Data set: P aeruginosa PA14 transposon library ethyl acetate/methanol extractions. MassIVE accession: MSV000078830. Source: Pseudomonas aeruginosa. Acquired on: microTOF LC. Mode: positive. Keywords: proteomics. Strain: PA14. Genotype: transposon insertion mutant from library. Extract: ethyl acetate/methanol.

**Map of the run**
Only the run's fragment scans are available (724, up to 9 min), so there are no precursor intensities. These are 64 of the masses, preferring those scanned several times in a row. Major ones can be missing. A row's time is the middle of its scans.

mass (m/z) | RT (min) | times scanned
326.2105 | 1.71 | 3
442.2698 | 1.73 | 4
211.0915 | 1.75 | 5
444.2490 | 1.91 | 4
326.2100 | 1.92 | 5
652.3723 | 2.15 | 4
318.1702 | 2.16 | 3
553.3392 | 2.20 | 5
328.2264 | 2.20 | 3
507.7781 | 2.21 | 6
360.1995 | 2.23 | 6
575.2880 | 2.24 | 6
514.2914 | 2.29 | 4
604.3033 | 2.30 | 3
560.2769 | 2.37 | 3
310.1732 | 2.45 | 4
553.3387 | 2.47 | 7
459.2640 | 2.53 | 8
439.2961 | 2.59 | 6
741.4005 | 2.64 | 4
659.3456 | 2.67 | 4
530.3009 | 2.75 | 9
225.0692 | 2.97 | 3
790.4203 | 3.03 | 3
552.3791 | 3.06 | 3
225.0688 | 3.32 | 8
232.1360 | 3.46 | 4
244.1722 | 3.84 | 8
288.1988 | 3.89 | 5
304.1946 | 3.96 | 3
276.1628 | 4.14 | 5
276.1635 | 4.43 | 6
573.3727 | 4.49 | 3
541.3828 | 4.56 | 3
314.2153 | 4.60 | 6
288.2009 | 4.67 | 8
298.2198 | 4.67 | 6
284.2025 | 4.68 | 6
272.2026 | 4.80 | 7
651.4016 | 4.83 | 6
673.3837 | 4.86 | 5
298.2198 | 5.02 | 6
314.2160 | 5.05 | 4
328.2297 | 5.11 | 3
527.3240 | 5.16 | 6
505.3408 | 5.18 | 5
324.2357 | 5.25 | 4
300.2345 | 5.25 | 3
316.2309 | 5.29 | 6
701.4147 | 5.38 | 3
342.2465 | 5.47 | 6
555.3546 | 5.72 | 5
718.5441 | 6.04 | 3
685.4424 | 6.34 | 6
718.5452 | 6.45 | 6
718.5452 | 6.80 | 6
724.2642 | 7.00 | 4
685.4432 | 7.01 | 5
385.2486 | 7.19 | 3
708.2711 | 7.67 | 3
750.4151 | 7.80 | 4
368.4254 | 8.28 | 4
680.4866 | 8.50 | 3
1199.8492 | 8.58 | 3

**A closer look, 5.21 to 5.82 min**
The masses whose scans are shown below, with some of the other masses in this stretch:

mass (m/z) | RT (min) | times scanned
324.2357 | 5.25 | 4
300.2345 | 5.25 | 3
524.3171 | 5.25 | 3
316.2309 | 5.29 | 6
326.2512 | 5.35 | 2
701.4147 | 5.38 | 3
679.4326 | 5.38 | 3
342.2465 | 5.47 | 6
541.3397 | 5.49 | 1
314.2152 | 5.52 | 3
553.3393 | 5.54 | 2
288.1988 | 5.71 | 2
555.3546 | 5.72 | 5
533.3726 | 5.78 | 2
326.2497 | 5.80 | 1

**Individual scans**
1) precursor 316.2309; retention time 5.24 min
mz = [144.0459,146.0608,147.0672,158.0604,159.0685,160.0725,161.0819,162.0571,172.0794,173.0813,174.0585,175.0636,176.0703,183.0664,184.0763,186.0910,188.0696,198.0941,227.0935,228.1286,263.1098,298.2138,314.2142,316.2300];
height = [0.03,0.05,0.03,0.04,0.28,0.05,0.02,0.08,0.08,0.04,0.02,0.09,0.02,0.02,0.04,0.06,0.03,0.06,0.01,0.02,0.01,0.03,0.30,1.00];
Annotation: Likely formula C20H29NO2 ([M+H]+, ion C20H30NO2+).

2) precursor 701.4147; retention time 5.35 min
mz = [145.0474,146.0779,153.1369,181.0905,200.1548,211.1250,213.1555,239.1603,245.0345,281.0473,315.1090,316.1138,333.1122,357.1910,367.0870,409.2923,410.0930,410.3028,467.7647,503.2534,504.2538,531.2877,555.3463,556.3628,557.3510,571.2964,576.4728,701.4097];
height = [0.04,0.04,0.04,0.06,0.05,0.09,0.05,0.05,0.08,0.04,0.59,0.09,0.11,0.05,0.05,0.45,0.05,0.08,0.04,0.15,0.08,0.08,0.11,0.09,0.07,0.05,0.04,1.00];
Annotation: Tentatively CCCCCCCCCC(CC(=O)O)OC(=O)CC(CCCCCCC)OC1OC(C)C(O)C(O)C1OC1OC(C)C(O)C(O)C1O or a related isomer (C34H62O13, [M+Na]+). (p = 0.52).
Possible structures for C34H62O13 [M+Na]+ (probability):
  CCCCCCCCCC(CC(=O)O)OC(=O)CC(CCCCCCC)OC1OC(C)C(O)C(O)C1OC1OC(C)C(O)C(O)C1O (0.38)
  not listed (0.62)
Peak assignments:
  701.4097 C34H62NaO13+ precursor
  555.3463 C28H52NaO9+
  503.2534 C24H39O11+
  315.1090 C14H19O8+
  239.1603 C12H24NaO3+
  145.0474 C4H10NaO4+

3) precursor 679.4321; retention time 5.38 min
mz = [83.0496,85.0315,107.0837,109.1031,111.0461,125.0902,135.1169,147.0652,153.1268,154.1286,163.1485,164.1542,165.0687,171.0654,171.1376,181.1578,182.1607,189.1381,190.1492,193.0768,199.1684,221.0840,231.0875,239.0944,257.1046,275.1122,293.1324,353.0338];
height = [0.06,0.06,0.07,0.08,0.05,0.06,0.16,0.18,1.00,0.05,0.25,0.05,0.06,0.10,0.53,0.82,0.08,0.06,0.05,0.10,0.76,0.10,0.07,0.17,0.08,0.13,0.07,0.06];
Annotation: Appears at about the same time as scan 2, and the two masses fit one molecule, C34H62O13, as [M+Na]+ there and [M+H]+ here. From this scan alone: Tentatively CCCCCCCCCC(CC(=O)OC(CCCCCCC)CC(=O)O)OC1OC(C)C(O)C(O)C1OC1OC(C)C(O)C(O)C1O or a related isomer (C34H62O13, [M+H]+). (p = 0.51).
Possible structures for C34H62O13 [M+H]+ (probability):
  CCCCCCCCCC(CC(=O)OC(CCCCCCC)CC(=O)O)OC1OC(C)C(O)C(O)C1OC1OC(C)C(O)C(O)C1O (0.17)
  CCCCCCCCCC(CC(=O)O)OC(=O)CC(CCCCCCC)OC1OC(C)C(O)C(O)C1OC1OC(C)C(O)C(O)C1O (0.14)
  not listed (0.69)
Peak assignments:
  293.1324 C23H17+
  275.1122 C12H19O7+
  257.1046 C12H17O6+
  231.0875 C10H15O6+
  199.1684 C12H23O2+
  181.1578 C12H21O+
  171.1376 C10H19O2+
  171.0654 C8H11O4+
  165.0687 C13H9+
  163.1485 C12H19+
  153.1268 C10H17O+
  147.0652 C6H11O4+
  135.1169 C10H15+
  107.0837 C8H11+
  83.0496 C5H7O+

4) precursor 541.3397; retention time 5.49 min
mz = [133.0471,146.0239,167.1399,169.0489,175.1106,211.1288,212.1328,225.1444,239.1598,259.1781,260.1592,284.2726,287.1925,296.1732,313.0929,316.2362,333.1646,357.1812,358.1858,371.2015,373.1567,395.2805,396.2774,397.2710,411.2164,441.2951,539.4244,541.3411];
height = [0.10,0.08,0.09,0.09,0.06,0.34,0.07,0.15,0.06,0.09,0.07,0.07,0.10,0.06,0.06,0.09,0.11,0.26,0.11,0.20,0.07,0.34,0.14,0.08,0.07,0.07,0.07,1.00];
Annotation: Likely formula C27H50O9 ([M+Na]+, ion C27H50NaO9+). A better scan would help confirm this. (p = 0.86).
Possible structures for C27H50O9 [M+Na]+ (probability):
  CCCCCCCCC(CC(=O)OC(CCCCCCC)CC(=O)O)OC1OC(C)C(O)C(O)C1O (0.05)
  CCCCCCCCC(CC(=O)O)OC(=O)CC(CCCCCCC)OC1OC(C)C(O)C(O)C1O (in silico) (0.05)
  not listed (0.90)
Peak assignments:
  371.2015 C17H32NaO7+
  313.0929 C12H18NaO8+
  239.1598 C12H24NaO3+
  225.1444 C11H22NaO3+
  211.1288 C10H20NaO3+
  167.1399 C9H20NaO+

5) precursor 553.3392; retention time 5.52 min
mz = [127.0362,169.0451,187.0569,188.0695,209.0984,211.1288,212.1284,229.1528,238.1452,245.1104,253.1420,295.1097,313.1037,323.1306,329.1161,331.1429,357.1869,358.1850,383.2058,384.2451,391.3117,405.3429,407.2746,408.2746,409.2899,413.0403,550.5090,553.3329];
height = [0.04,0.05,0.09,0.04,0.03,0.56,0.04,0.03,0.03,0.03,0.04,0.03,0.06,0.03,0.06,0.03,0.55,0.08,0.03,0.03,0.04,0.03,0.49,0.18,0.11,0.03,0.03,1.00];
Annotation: Likely formula C28H50O9 ([M+Na]+, ion C28H50NaO9+). A better scan would help confirm this. (p = 0.88).
Possible structures for C28H50O9 [M+Na]+ (probability):
  CCCCCCC=CCC(CC(=O)OC(CCCCCCC)CC(=O)O)OC1OC(C)C(O)C(O)C1O (0.16)
  CCCCCCCC=CC(CC(=O)O)OC(=O)CC(CCCCCCC)OC1OC(C)C(O)C(O)C1O (in silico) (0.05)
  not listed (0.79)
Peak assignments:
  553.3329 C28H50NaO9+ precursor
  407.2746 C22H40NaO5+
  211.1288 C10H20NaO3+
  209.0984 C15H13O+
  187.0569 C6H12NaO5+
  169.0451 C6H10NaO4+
  127.0362 C4H8NaO3+

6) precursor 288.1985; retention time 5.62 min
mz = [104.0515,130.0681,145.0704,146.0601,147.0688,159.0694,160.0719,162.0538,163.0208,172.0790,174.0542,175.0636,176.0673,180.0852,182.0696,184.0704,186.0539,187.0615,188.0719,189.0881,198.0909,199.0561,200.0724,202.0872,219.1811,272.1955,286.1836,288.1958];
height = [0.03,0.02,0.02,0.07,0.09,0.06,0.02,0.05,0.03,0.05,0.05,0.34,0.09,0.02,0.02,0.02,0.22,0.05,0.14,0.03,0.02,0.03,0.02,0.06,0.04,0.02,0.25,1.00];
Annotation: Probably not a sample metabolite as such: magnesium adduct ion, MgC14H29N2ONa+. (p = 0.58)

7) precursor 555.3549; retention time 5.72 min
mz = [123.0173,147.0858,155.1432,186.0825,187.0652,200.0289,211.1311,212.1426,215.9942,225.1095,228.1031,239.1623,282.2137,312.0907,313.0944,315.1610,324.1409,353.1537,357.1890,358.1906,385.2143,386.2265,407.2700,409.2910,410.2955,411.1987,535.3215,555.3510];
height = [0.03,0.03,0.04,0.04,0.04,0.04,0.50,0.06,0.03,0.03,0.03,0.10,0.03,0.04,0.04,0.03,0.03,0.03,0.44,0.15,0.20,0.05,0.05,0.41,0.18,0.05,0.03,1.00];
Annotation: Tentatively CCCCCCCCCC(CC(=O)O)OC(=O)CC(CCCCCCC)OC1OC(C)C(O)C(O)C1O or a related isomer (C28H52O9, [M+Na]+). (p = 0.51).
Possible structures for C28H52O9 [M+Na]+ (probability):
  CCCCCCCCCC(CC(=O)O)OC(=O)CC(CCCCCCC)OC1OC(C)C(O)C(O)C1O (0.41)
  CCCCCCCCCC(CC(=O)OC(CCCCCCC)CC(=O)O)OC1OC(C)C(O)C(O)C1O (0.14)
  not listed (0.45)
Peak assignments:
  555.3510 C28H52NaO9+ precursor
  411.1987 C19H32NaO8+
  409.2910 C22H42NaO5+
  353.1537 C16H26NaO7+
  155.1432 C10H19O+

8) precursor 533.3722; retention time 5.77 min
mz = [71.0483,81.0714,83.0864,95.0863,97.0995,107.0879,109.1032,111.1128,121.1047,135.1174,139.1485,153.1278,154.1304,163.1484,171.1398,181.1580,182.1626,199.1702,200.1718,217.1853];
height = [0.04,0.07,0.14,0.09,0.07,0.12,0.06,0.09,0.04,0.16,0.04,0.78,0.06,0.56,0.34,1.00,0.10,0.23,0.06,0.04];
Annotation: Appears at about the same time as scan 7, and the two masses fit one molecule, C28H52O9, as [M+Na]+ there and [M+H]+ here. Without that clue: Tentatively CCCCCCCCCC(CC(=O)OC(CCCCCCC)CC(=O)O)OC1OC(C)C(O)C(O)C1O or a related isomer (C28H52O9, [M+H]+). (p = 0.52).
Possible structures for C28H52O9 [M+H]+ (probability):
  CCCCCCCCCC(CC(=O)OC(CCCCCCC)CC(=O)O)OC1OC(C)C(O)C(O)C1O (0.26)
  CCCCCCCCCC(CC(=O)O)OC(=O)CC(CCCCCCC)OC1OC(C)C(O)C(O)C1O (0.18)
  not listed (0.56)
Peak assignments:
  199.1702 C12H23O2+
  181.1580 C12H21O+
  171.1398 C10H19O2+
  163.1484 C12H19+
  153.1278 C10H17O+
  139.1485 C10H19+
  135.1174 C10H15+
  97.0995 C7H13+
  95.0863 C7H11+
  83.0864 C6H11+
  81.0714 C6H9+
  71.0483 C4H7O+

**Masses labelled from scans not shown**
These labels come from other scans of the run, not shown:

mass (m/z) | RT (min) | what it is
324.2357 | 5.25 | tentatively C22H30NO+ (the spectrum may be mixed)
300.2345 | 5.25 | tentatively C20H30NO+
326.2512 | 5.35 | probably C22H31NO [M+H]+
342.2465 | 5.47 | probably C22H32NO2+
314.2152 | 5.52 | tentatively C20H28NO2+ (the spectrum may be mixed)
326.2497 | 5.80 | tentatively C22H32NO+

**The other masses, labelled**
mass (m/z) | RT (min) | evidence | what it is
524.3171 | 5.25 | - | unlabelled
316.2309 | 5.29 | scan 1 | probably C20H29NO2 [M+H]+
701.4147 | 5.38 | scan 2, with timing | tentatively CCCCCCCCCC(CC(=O)O)OC(=O)CC(CCCCCCC)OC1OC(C)C(O)C(O)C1OC1OC(C)C(O)C(O)C1O or an isomer, C34H62O13 [M+Na]+, though it may just be [M+Na]+ of the molecule that gives 679.4326 (C34H62O13)
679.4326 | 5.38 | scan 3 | tentatively CCCCCCCCCC(CC(=O)OC(CCCCCCC)CC(=O)O)OC1OC(C)C(O)C(O)C1OC1OC(C)C(O)C(O)C1O or an isomer, C34H62O13 [M+H]+
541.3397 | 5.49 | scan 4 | probably C27H50O9 [M+Na]+
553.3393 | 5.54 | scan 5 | probably C28H50O9 [M+Na]+
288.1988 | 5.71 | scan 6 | probably a magnesium adduct ion
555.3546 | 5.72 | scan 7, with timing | tentatively CCCCCCCCCC(CC(=O)O)OC(=O)CC(CCCCCCC)OC1OC(C)C(O)C(O)C1O or an isomer, C28H52O9 [M+Na]+, though it may just be [M+Na]+ of the molecule that gives 533.3726 (C28H52O9)
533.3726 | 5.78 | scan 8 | tentatively CCCCCCCCCC(CC(=O)OC(CCCCCCC)CC(=O)O)OC1OC(C)C(O)C(O)C1O or an isomer, C28H52O9 [M+H]+